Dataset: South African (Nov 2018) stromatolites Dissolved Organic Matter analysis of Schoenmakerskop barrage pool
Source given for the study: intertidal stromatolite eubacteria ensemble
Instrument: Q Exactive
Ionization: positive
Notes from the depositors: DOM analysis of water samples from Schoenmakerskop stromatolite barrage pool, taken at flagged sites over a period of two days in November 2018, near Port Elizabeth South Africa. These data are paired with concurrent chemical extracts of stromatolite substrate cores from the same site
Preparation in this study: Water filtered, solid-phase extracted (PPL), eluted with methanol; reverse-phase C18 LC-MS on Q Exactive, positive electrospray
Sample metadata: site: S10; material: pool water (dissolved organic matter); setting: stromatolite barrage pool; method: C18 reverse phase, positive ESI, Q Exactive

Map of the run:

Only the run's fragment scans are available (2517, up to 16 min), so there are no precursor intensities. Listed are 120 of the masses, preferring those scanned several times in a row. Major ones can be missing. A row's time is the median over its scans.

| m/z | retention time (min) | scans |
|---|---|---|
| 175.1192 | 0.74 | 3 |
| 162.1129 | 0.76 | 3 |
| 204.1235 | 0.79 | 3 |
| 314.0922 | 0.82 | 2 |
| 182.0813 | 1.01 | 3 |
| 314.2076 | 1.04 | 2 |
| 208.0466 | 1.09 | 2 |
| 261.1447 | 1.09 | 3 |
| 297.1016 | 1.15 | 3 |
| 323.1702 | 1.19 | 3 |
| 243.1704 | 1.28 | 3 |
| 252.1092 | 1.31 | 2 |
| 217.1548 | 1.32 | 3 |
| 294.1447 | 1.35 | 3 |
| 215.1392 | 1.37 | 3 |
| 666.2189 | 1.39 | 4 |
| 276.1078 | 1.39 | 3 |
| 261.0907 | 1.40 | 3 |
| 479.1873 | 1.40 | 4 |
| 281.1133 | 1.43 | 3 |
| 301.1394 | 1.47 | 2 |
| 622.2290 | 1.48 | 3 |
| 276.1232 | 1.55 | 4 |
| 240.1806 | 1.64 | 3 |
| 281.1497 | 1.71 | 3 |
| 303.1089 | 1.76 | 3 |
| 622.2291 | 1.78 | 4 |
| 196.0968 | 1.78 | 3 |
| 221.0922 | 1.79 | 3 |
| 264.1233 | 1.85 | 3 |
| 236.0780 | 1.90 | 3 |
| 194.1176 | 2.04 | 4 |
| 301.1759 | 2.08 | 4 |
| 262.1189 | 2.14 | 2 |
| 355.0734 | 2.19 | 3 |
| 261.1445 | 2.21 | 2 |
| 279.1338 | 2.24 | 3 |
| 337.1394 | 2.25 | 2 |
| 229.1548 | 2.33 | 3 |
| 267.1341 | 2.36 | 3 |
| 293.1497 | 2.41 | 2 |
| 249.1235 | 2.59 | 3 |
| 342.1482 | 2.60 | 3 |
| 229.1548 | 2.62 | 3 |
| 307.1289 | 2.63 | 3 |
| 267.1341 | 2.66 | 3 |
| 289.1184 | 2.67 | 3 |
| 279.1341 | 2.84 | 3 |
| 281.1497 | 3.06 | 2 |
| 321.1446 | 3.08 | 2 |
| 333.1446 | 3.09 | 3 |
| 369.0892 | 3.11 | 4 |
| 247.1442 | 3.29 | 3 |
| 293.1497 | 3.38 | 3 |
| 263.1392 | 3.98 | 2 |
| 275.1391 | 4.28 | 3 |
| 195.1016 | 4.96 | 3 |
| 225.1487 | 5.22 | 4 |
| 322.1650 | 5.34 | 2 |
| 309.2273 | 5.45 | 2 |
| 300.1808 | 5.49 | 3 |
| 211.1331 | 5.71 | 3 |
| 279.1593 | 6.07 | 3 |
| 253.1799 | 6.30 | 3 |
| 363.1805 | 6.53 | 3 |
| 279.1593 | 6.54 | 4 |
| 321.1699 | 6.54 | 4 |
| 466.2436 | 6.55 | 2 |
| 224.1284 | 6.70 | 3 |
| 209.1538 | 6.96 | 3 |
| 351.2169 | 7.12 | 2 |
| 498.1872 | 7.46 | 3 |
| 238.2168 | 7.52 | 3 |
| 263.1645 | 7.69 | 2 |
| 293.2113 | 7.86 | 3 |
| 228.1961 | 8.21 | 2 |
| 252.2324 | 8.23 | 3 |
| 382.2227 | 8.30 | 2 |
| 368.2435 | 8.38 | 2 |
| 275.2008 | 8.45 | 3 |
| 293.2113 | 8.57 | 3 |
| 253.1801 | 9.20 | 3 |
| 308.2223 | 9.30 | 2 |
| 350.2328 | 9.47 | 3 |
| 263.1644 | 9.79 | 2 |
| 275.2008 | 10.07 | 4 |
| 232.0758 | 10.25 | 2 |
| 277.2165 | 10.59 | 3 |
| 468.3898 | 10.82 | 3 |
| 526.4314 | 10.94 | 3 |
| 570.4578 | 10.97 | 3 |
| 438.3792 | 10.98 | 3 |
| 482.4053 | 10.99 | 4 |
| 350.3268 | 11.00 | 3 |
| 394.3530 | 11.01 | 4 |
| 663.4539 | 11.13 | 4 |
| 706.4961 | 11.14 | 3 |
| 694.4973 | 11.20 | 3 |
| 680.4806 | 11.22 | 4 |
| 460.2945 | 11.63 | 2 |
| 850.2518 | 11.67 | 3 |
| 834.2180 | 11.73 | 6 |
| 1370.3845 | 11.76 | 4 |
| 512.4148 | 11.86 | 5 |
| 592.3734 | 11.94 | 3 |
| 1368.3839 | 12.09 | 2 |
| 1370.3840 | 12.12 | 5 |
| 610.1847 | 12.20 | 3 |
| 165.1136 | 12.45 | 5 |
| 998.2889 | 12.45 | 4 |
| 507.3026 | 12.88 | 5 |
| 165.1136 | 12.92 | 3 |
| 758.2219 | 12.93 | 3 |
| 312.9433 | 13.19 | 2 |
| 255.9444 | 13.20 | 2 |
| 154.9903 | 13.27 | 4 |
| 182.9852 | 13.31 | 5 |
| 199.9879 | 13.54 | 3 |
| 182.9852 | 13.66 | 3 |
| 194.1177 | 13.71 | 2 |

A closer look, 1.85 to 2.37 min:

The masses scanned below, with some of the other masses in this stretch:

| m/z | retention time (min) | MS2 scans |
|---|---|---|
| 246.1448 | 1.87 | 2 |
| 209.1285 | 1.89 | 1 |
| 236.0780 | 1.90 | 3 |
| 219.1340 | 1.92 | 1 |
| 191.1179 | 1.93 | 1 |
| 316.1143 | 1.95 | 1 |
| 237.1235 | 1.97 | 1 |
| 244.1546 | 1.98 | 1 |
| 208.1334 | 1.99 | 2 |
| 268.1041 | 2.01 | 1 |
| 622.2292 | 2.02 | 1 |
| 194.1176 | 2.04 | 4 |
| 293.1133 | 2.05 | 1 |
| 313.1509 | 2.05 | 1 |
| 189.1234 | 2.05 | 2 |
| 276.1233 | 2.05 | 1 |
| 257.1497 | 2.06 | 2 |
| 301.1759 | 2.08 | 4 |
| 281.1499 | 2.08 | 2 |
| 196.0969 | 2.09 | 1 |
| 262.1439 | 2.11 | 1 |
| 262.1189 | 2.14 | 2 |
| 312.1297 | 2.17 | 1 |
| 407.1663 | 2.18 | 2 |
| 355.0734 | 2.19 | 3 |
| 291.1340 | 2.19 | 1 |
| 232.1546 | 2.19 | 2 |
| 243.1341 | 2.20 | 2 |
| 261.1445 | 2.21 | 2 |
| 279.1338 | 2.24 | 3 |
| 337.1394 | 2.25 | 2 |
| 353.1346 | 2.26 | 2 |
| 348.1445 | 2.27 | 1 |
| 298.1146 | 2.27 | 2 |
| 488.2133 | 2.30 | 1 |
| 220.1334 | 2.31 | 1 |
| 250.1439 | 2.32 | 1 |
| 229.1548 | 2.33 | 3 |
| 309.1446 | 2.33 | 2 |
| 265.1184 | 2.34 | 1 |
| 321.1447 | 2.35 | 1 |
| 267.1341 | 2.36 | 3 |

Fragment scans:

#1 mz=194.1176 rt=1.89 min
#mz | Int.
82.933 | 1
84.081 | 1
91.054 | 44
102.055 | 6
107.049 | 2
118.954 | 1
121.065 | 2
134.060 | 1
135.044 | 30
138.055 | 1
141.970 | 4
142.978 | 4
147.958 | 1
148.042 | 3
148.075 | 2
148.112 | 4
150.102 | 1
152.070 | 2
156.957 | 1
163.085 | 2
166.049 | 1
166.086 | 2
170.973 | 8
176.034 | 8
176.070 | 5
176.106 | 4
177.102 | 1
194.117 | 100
Ion formula C11H16NO2+; adduct and structure open. (p = 1.00).
Ranked candidates for C11H16NO2 [M]+:
- benzyl-(carboxymethyl)-dimethylazanium, C[N+](C)(CC(=O)O)Cc1ccccc1 0.06
- (4-carboxyphenyl)methyl-trimethylazanium, C[N+](C)(C)Cc1ccc(C(=O)O)cc1 0.04
- other 0.90
Annotated peaks:
- 91.054 = C7H7+ loss of C4H9NO2
- 102.055 = C4H8NO2+ loss of C7H8
- 107.049 = C7H7O+ loss of C4H9NO
- 135.044 = C8H7O2+ loss of C3H9N
- 148.075 = C9H10NO+ loss of C2H6O
- 148.112 = C10H14N+ loss of CH2O2
- 166.086 = C9H12NO2+ loss of C2H4
- 194.117 = C11H16NO2+ precursor

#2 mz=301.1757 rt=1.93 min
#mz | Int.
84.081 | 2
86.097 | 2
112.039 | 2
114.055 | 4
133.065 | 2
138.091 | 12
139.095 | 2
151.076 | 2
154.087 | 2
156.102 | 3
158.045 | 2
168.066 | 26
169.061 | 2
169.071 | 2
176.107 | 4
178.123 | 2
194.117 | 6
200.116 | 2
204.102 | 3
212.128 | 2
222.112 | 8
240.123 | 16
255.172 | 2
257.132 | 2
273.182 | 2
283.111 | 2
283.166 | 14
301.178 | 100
Neutral losses: H2O to 283.166. By mass alone: 169.061 C7H9N2O3+, 168.066 C8H10NO3+, 158.045 C6H8NO4+, 156.102 C8H14NO2+, 138.091 C8H12NO+, 114.055 C5H8NO2+, 112.039 C5H6NO2+, 86.097 C5H12N+, 84.081 C5H10N+.

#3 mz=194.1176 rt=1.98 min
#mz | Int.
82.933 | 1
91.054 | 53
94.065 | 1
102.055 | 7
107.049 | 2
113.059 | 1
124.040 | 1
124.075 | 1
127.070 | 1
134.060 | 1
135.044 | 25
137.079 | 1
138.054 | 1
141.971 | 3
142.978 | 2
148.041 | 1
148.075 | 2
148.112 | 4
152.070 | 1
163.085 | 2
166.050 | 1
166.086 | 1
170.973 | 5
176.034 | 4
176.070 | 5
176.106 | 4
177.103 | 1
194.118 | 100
Ion formula C11H16NO2+; adduct and structure open. (p = 0.99).
Annotated peaks:
- 91.054 = C7H7+ loss of C4H9NO2
- 102.055 = C4H8NO2+ loss of C7H8
- 107.049 = C7H7O+ loss of C4H9NO
- 135.044 = C8H7O2+ loss of C3H9N
- 148.075 = C9H10NO+ loss of C2H6O
- 148.112 = C10H14N+ loss of CH2O2
- 176.106 = C11H14NO+ loss of H2O
- 194.118 = C11H16NO2+ precursor

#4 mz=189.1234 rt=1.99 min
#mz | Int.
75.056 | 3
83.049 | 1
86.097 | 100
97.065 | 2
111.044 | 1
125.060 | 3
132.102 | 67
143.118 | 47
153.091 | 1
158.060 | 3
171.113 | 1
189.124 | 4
Likely formula C8H16N2O3 ([M+H]+, ion C8H17N2O3+). (p = 0.98). Likely class: Carboxylic acids and derivatives.
Ranked candidates for C8H16N2O3 [M+H]+:
- Gly-Ile, CCC(C)C(NC(=O)CN)C(=O)O 0.16
- Gly-Leu, CC(C)CC(NC(=O)CN)C(=O)O 0.12
- other 0.72
Annotated peaks:
- 86.097 = C5H12N+ loss of C3H5NO3
- 132.102 = C6H14NO2+ loss of C2H3NO
- 143.118 = C7H15N2O+ loss of CH2O2
- 189.124 = C8H17N2O3+ precursor

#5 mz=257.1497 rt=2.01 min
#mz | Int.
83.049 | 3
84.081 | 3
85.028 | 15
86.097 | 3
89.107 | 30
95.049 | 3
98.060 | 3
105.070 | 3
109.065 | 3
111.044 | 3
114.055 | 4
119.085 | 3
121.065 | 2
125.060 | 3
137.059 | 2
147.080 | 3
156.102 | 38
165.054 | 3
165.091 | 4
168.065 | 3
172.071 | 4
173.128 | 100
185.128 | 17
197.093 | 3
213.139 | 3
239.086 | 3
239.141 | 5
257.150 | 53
Likely formula C12H20N2O4 ([M+H]+, ion C12H21N2O4+). (p = 0.82).
Ranked candidates for C12H20N2O4 [M+H]+:
- 3-oxo-N-[4-(3-oxobutanoylamino)butyl]butanamide, CC(=O)CC(=O)NCCCCNC(=O)CC(C)=O 0.27
- other 0.73
Annotated peaks:
- 85.028 = C4H5O2+ loss of C8H16N2O2
- 89.107 = C4H13N2+ loss of C8H8O4
- 114.055 = C5H8NO2+ loss of C7H13NO2
- 156.102 = C8H14NO2+ loss of C4H7NO2
- 173.128 = C8H17N2O2+ loss of C4H4O2
- 185.128 = C9H17N2O2+ loss of C3H4O2
- 257.150 = C12H21N2O4+ precursor

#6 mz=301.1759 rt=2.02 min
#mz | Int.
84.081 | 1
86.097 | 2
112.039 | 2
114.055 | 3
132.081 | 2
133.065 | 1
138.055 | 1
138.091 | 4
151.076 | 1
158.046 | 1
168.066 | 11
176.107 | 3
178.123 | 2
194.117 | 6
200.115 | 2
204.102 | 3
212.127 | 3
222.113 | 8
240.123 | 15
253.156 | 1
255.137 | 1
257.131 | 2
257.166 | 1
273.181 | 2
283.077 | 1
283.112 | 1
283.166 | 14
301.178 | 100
Ion formula C14H25N2O5+; adduct and structure open. (p = 0.96).
Annotated peaks:
- 84.081 = C5H10N+
- 86.097 = C5H12N+
- 112.039 = C5H6NO2+ loss of C9H19NO3
- 114.055 = C5H8NO2+ loss of C9H17NO3
- 132.081 = C9H10N+
- 133.065 = C9H9O+
- 138.055 = C7H8NO2+ loss of C7H17NO3
- 138.091 = C8H12NO+ loss of C6H13NO4
- 151.076 = C9H11O2+ loss of C5H14N2O3
- 158.046 = C6H8NO4+ loss of C8H17NO
- 168.066 = C8H10NO3+ loss of C6H15NO2
- 176.107 = C11H14NO+
- 178.123 = C11H16NO+ loss of C3H9NO4
- 194.117 = C11H16NO2+ loss of C3H9NO3
- 204.102 = C12H14NO2+
- 222.113 = C12H16NO3+
- 240.123 = C12H18NO4+ loss of C2H7NO
- 273.181 = C13H25N2O4+ loss of CO
- 283.166 = C14H23N2O4+ loss of H2O
- 301.178 = C14H25N2O5+ precursor

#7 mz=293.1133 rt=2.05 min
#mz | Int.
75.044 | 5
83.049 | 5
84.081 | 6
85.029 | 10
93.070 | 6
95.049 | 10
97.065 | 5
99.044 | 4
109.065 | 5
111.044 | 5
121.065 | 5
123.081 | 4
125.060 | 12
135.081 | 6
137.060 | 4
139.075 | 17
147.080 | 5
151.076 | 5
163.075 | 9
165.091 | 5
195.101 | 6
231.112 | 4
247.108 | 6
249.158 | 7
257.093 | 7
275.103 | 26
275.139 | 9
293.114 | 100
Ion formula C14H17N2O5+; adduct and structure open. (p = 0.99).
Annotated peaks:
- 75.044 = C3H7O2+
- 83.049 = C5H7O+
- 84.081 = C5H10N+
- 85.029 = C4H5O2+
- 93.070 = C7H9+
- 95.049 = C6H7O+ loss of C8H10N2O4
- 97.065 = C6H9O+ loss of C8H8N2O4
- 99.044 = C5H7O2+ loss of C9H10N2O3
- 109.065 = C7H9O+ loss of C7H8N2O4
- 111.044 = C6H7O2+ loss of C8H10N2O3
- 121.065 = C8H9O+ loss of C6H8N2O4
- 123.081 = C8H11O+ loss of C6H6N2O4
- 125.060 = C7H9O2+ loss of C7H8N2O3
- 135.081 = C9H11O+ loss of C5H6N2O4
- 137.060 = C8H9O2+ loss of C6H8N2O3
- 139.075 = C8H11O2+ loss of C6H6N2O3
- 147.080 = C10H11O+ loss of C4H6N2O4
- 151.076 = C9H11O2+ loss of C5H6N2O3
- 163.075 = C10H11O2+ loss of C4H6N2O3
- 165.091 = C10H13O2+ loss of C4H4N2O3
- 195.101 = C11H15O3+ loss of C3H2N2O2
- 231.112 = C13H15N2O2+ loss of CH2O3
- 247.108 = C13H15N2O3+ loss of CH2O2
- 257.093 = C14H13N2O3+ loss of 2 H2O
- 275.103 = C14H15N2O4+ loss of H2O
- 293.114 = C14H17N2O5+ precursor

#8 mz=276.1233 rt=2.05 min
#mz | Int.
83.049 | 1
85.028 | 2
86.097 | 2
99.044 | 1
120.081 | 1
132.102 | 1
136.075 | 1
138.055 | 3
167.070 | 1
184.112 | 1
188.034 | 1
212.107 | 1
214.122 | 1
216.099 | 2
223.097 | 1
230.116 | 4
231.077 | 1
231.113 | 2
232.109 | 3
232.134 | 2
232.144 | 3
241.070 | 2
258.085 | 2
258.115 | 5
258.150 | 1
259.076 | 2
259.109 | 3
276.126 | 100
Neutral losses: CO2 to 232.134, CH2O2 + H2O to 212.107. By mass alone: 138.055 C7H8NO2+, 136.075 C8H10NO+, 120.081 C8H10N+, 99.044 C5H7O2+, 86.097 C5H12N+, 85.028 C4H5O2+, 83.049 C5H7O+. Possible markers: 136.075 (tyrosine immonium), 120.081 (phenylalanine immonium), 86.097 (leucine or isoleucine immonium).

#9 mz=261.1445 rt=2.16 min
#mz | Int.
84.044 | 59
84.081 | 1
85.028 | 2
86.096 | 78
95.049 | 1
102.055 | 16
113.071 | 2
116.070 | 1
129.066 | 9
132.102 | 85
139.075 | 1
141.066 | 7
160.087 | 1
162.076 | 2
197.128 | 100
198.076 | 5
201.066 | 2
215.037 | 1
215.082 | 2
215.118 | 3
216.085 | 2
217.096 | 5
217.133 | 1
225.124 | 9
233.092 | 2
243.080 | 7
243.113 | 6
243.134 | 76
Ion formula C11H21N2O5+; adduct and structure open. (p = 1.00).
Annotated peaks:
- 84.044 = C4H6NO+ loss of C7H15NO4
- 86.096 = C5H12N+ loss of C6H9NO5
- 102.055 = C4H8NO2+ loss of C7H13NO3
- 129.066 = C5H9N2O2+ loss of C6H12O3
- 132.102 = C6H14NO2+ loss of C5H7NO3
- 141.066 = C6H9N2O2+ loss of C5H12O3
- 197.128 = C10H17N2O2+ loss of CH2O2 + H2O
- 198.076 = C9H12NO4+
- 225.124 = C11H17N2O3+ loss of 2 H2O
- 243.134 = C11H19N2O4+ loss of H2O

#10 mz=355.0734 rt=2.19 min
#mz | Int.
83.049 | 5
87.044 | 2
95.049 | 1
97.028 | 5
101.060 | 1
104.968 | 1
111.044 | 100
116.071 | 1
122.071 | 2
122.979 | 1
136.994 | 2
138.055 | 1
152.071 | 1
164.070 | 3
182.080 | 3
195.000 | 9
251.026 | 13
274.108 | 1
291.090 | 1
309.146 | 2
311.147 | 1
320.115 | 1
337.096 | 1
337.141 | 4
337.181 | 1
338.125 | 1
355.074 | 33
By mass alone: 111.044 C6H7O2+, 83.049 C5H7O+. Formula candidates: C9H15N4O11+, score 0.48.

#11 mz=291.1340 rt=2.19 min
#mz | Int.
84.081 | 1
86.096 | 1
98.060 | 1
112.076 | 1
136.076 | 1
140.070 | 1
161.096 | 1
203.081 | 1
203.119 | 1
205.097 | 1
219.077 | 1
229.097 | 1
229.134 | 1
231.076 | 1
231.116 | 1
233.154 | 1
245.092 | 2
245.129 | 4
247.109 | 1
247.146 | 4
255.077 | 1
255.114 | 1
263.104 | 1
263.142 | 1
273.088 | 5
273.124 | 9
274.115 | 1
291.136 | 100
Neutral losses: H2O to 273.124, CH2O2 to 245.129, C2H6O to 245.092. By mass alone: 161.096 C11H13O+, 140.070 C7H10NO2+, 136.076 C8H10NO+, 112.076 C6H10NO+, 98.060 C5H8NO+, 86.096 C5H12N+, 84.081 C5H10N+.

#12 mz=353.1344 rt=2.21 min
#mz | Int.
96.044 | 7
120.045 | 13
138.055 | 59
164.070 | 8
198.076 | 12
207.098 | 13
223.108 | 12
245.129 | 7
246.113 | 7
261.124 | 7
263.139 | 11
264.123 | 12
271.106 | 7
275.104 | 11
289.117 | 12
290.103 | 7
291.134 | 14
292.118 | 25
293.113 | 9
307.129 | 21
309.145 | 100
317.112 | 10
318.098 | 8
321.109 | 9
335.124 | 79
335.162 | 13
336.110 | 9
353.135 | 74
Ion formula C16H21N2O7+; adduct and structure open. (p = 0.99).
Annotated peaks:
- 96.044 = C5H6NO+
- 120.045 = C7H6NO+
- 138.055 = C7H8NO2+
- 164.070 = C9H10NO2+ loss of C7H11NO5
- 198.076 = C9H12NO4+ loss of C7H9NO3
- 207.098 = C7H15N2O5+ loss of C9H6O2
- 223.108 = C11H15N2O3+ loss of C5H6O4
- 245.129 = C14H17N2O2+ loss of C2H4O5
- 246.113 = C14H16NO3+ loss of C2H5NO4
- 261.124 = C14H17N2O3+ loss of C2H4O4
- 263.139 = C14H19N2O3+ loss of C2H2O4
- 264.123 = C14H18NO4+ loss of C2H3NO3
- 289.117 = C15H17N2O4+ loss of CH2O2 + H2O
- 290.103 = C15H16NO5+ loss of CH5NO2
- 291.134 = C15H19N2O4+ loss of CH2O3
- 292.118 = C15H18NO5+ loss of CH3NO2
- 293.113 = C14H17N2O5+ loss of C2H4O2
- 307.129 = C15H19N2O5+ loss of CH2O2
- 309.145 = C15H21N2O5+ loss of CO2
- 318.098 = C16H16NO6+ loss of H2O + NH3
- 321.109 = C15H17N2O6+ loss of CH4O
- 335.124 = C16H19N2O6+ loss of H2O
- 353.135 = C16H21N2O7+ precursor

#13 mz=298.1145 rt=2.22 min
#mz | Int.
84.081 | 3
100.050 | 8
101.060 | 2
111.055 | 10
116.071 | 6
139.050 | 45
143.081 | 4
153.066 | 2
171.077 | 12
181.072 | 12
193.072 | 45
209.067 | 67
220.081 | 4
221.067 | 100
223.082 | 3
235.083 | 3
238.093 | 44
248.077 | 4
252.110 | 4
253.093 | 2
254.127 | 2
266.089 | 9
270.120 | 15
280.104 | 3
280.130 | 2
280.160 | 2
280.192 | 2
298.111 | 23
Ion formula C11H16N5O5+; adduct and structure open. (p = 1.00).
Annotated peaks:
- 100.050 = C3H6N3O+ loss of C8H10N2O4
- 111.055 = C5H7N2O+ loss of C6H9N3O4
- 116.071 = C5H10NO2+ loss of C6H6N4O3
- 139.050 = C6H7N2O2+ loss of C5H9N3O3
- 143.081 = C6H11N2O2+ loss of C5H5N3O3
- 171.077 = C7H11N2O3+ loss of C4H5N3O2
- 181.072 = C7H9N4O2+ loss of C4H7NO3
- 193.072 = C8H9N4O2+ loss of C3H7NO3
- 209.067 = C8H9N4O3+ loss of C3H7NO2
- 221.067 = C9H9N4O3+ loss of C2H7NO2
- 238.093 = C9H12N5O3+ loss of C2H4O2
- 266.089 = C10H12N5O4+ loss of CH4O
- 270.120 = C10H16N5O4+ loss of CO
- 298.111 = C11H16N5O5+ precursor

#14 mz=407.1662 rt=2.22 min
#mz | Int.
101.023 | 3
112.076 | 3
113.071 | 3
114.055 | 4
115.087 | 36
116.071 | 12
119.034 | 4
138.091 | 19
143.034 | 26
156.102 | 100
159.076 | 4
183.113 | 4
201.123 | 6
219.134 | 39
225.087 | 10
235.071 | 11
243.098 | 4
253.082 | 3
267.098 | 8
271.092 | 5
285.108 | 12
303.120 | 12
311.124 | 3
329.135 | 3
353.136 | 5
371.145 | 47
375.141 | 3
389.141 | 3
Likely formula C16H26N2O10 ([M+H]+, ion C16H27N2O10+). (p = 0.79).
Annotated peaks:
- 115.087 = C5H11N2O+
- 116.071 = C5H10NO2+
- 119.034 = C4H7O4+
- 138.091 = C8H12NO+
- 143.034 = C6H7O4+
- 156.102 = C8H14NO2+
- 159.076 = C6H11N2O3+
- 183.113 = C9H15N2O2+
- 201.123 = C9H17N2O3+
- 219.134 = C9H19N2O4+ loss of C7H8O6
- 225.087 = C10H13N2O4+ loss of C6H14O6
- 243.098 = C10H15N2O5+ loss of C6H12O5
- 271.092 = C11H15N2O6+ loss of C5H12O4
- 285.108 = C12H17N2O6+ loss of C4H10O4
- 371.145 = C16H23N2O8+ loss of 2 H2O

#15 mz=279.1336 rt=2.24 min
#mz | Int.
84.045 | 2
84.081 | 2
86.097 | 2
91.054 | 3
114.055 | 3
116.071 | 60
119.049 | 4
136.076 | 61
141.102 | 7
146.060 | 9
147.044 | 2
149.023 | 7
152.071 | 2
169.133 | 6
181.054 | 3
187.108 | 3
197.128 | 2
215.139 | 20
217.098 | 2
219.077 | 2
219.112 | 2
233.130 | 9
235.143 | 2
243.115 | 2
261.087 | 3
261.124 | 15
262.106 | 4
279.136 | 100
[M+H]+ of C14H18N2O4. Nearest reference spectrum tyrosyl-proline, NC(Cc1ccc(O)cc1)C(=O)N1CCCC1C(=O)O; the fit is partial, so an isomer is as likely. Belongs to Organic acids and derivatives > Carboxylic acids and derivatives.
Annotated peaks:
- 84.045 = C4H6NO+ loss of C10H13NO3
- 84.081 = C5H10N+ loss of C9H9NO4
- 86.097 = C5H12N+ loss of C9H7NO4
- 91.054 = C7H7+ loss of C7H12N2O4
- 114.055 = C5H8NO2+ loss of C9H11NO2
- 116.071 = C5H10NO2+ loss of C9H9NO2
- 119.049 = C8H7O+ loss of C6H12N2O3
- 136.076 = C8H10NO+ loss of C6H9NO3
- 147.044 = C9H7O2+ loss of C5H12N2O2
- 149.023 = C8H5O3+ loss of C6H14N2O
- 262.106 = C14H16NO4+ loss of NH3
- 279.136 = C14H19N2O4+ precursor

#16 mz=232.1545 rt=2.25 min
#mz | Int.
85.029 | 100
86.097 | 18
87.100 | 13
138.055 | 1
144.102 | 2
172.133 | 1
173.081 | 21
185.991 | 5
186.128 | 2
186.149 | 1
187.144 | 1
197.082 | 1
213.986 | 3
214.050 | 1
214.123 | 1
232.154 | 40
Fragments are those of a acylcarnitine. Mass fits CAR 4:0, C11H21NO4, as [M+H]+.
Annotated peaks:
- 85.029 = C4H5O2+ loss of C7H17NO2
- 86.097 = C5H12N+ loss of C6H10O4
- 173.081 = C8H13O4+ loss of C3H9N
- 232.154 = C11H22NO4+ precursor

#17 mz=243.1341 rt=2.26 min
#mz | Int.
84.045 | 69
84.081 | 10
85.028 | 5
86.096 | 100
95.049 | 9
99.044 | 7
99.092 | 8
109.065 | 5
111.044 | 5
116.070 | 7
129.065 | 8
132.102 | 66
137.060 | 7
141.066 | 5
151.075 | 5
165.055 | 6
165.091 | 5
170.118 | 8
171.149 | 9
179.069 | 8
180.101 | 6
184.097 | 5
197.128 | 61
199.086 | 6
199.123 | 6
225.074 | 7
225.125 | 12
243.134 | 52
Ion formula C11H19N2O4+; adduct and structure open. (p = 1.00). Likely class: Carboxylic acids and derivatives.
Annotated peaks:
- 84.045 = C4H6NO+ loss of C7H13NO3
- 84.081 = C5H10N+ loss of C6H9NO4
- 85.028 = C4H5O2+ loss of C7H14N2O2
- 86.096 = C5H12N+ loss of C6H7NO4
- 95.049 = C6H7O+ loss of C5H12N2O3
- 99.044 = C5H7O2+ loss of C6H12N2O2
- 99.092 = C5H11N2+ loss of C6H8O4
- 109.065 = C7H9O+ loss of C4H10N2O3
- 111.044 = C6H7O2+ loss of C5H12N2O2
- 116.070 = C5H10NO2+ loss of C6H9NO2
- 129.065 = C5H9N2O2+ loss of C6H10O2
- 132.102 = C6H14NO2+ loss of C5H5NO2
- 137.060 = C8H9O2+ loss of C3H10N2O2
- 141.066 = C6H9N2O2+ loss of C5H10O2
- 151.075 = C9H11O2+ loss of C2H8N2O2
- 165.055 = C9H9O3+
- 165.091 = C10H13O2+ loss of CH6N2O2
- 170.118 = C9H16NO2+ loss of C2H3NO2
- 171.149 = C9H19N2O+ loss of C2O3
- 180.101 = C10H14NO2+ loss of CH5NO2
- 184.097 = C9H14NO3+ loss of C2H5NO
- 197.128 = C10H17N2O2+ loss of CH2O2
- 243.134 = C11H19N2O4+ precursor

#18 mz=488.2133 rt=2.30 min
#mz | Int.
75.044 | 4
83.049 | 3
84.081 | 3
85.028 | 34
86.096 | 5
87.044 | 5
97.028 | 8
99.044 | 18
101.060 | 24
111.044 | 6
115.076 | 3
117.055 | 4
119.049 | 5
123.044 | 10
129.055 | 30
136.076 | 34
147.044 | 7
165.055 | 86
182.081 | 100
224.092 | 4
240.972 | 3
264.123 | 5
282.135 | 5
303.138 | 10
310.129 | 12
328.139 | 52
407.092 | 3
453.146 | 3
Ion formula C22H34NO11+; adduct and structure open. (p = 0.99). Likely class: Carboxylic acids and derivatives.
Annotated peaks:
- 85.028 = C4H5O2+
- 86.096 = C5H12N+
- 87.044 = C4H7O2+
- 97.028 = C5H5O2+
- 99.044 = C5H7O2+
- 101.060 = C5H9O2+
- 111.044 = C6H7O2+
- 117.055 = C5H9O3+
- 119.049 = C8H7O+
- 123.044 = C7H7O2+
- 129.055 = C6H9O3+
- 136.076 = C8H10NO+
- 147.044 = C9H7O2+
- 165.055 = C9H9O3+
- 182.081 = C9H12NO3+
- 264.123 = C14H18NO4+
- 310.129 = C15H20NO6+ loss of C7H14O5
- 328.139 = C15H22NO7+ loss of C7H12O4

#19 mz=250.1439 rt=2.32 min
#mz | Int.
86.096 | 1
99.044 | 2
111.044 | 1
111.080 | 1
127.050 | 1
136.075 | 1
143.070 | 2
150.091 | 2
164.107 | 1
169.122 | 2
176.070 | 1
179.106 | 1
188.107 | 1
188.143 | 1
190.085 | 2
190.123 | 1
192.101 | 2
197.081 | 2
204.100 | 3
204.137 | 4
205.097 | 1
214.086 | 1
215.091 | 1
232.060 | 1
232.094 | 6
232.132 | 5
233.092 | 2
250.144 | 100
Best ion formula, uncertain: C14H20NO3+. (p = 0.88).
Annotated peaks:
- 86.096 = C5H12N+ loss of C9H8O3
- 99.044 = C5H7O2+ loss of C9H13NO
- 111.044 = C6H7O2+ loss of C8H13NO
- 111.080 = C7H11O+ loss of C7H9NO2
- 136.075 = C8H10NO+ loss of C6H10O2
- 143.070 = C7H11O3+ loss of C7H9N
- 150.091 = C9H12NO+ loss of C5H8O2
- 164.107 = C10H14NO+ loss of C4H6O2
- 169.122 = C10H17O2+ loss of C4H3NO
- 176.070 = C10H10NO2+ loss of C4H10O
- 179.106 = C11H15O2+ loss of C3H5NO
- 188.107 = C12H14NO+ loss of C2H6O2
- 188.143 = C13H18N+ loss of CH2O3
- 190.123 = C12H16NO+ loss of C2H4O2
- 192.101 = C11H14NO2+ loss of C3H6O
- 250.144 = C14H20NO3+ precursor

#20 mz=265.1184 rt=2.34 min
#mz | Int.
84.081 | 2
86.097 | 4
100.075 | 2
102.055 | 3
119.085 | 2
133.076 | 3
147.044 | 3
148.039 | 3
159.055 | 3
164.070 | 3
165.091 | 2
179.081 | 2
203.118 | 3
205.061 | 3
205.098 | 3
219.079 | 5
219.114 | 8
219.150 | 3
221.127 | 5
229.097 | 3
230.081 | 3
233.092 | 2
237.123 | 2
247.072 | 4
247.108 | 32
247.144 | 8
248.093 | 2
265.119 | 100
Likely formula C13H16N2O4 ([M+H]+, ion C13H17N2O4+). (p = 0.79).
Annotated peaks:
- 84.081 = C5H10N+ loss of C8H7NO4
- 86.097 = C5H12N+ loss of C8H5NO4
- 100.075 = C5H10NO+ loss of C8H7NO3
- 102.055 = C4H8NO2+ loss of C9H9NO2
- 119.085 = C9H11+ loss of C4H6N2O4
- 133.076 = C8H9N2+ loss of C5H8O4
- 147.044 = C9H7O2+ loss of C4H10N2O2
- 148.039 = C8H6NO2+ loss of C5H11NO2
- 159.055 = C9H7N2O+ loss of C4H10O3
- 164.070 = C9H10NO2+ loss of C4H7NO2
- 165.091 = C10H13O2+ loss of C3H4N2O2
- 179.081 = C9H11N2O2+ loss of C4H6O2
- 203.118 = C12H15N2O+ loss of CH2O3
- 205.061 = C10H9N2O3+ loss of C3H8O
- 205.098 = C11H13N2O2+ loss of C2H4O2
- 229.097 = C13H13N2O2+ loss of 2 H2O
- 230.081 = C13H12NO3+ loss of H2O + NH3
- 233.092 = C12H13N2O3+ loss of CH4O
- 237.123 = C12H17N2O3+ loss of CO
- 247.108 = C13H15N2O3+ loss of H2O
- 265.119 = C13H17N2O4+ precursor

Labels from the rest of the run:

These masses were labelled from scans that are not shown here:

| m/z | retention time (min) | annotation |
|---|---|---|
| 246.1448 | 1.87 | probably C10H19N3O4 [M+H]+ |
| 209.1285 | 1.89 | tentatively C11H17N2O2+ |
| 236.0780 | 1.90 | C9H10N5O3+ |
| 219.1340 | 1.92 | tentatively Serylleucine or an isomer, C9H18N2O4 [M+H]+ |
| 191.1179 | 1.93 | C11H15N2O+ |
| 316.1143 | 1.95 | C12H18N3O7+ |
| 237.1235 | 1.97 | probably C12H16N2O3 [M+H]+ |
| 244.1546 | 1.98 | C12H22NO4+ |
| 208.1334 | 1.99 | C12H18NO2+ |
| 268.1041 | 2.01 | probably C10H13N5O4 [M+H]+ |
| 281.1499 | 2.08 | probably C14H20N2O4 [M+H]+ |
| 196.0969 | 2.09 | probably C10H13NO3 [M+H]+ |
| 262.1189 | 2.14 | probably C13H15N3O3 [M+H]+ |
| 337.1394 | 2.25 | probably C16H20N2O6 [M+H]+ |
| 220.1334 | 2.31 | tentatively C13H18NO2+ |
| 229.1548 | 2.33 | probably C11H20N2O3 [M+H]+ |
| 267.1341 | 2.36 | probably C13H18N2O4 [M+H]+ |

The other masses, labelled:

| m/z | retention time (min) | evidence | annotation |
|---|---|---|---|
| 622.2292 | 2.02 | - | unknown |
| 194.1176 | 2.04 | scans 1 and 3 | C11H16NO2+ |
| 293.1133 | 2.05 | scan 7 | C14H17N2O5+ |
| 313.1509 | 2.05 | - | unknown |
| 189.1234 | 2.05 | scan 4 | probably C8H16N2O3 [M+H]+ |
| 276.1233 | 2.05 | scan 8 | unknown |
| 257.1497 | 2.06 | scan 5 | probably C12H20N2O4 [M+H]+ |
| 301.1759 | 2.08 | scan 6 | C14H25N2O5+ |
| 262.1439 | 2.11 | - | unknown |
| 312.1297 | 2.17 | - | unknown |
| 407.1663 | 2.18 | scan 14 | probably C16H26N2O10 [M+H]+ |
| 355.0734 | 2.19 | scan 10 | unknown |
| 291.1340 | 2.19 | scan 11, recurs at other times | unknown (perhaps background, or a peak's tail) |
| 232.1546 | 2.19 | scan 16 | CAR 4:0, C11H21NO4 [M+H]+ |
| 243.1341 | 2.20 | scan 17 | C11H19N2O4+ |
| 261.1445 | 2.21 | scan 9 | C11H21N2O5+ |
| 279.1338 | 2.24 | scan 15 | tentatively tyrosyl-proline or an isomer, C14H18N2O4 [M+H]+ |
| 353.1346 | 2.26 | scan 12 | C16H21N2O7+ |
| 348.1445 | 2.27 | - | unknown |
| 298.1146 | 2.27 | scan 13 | C11H16N5O5+ |
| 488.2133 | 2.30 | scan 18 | C22H34NO11+ |
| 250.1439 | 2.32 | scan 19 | tentatively C14H20NO3+ |
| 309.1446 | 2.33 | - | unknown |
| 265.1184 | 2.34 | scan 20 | probably C13H16N2O4 [M+H]+ |
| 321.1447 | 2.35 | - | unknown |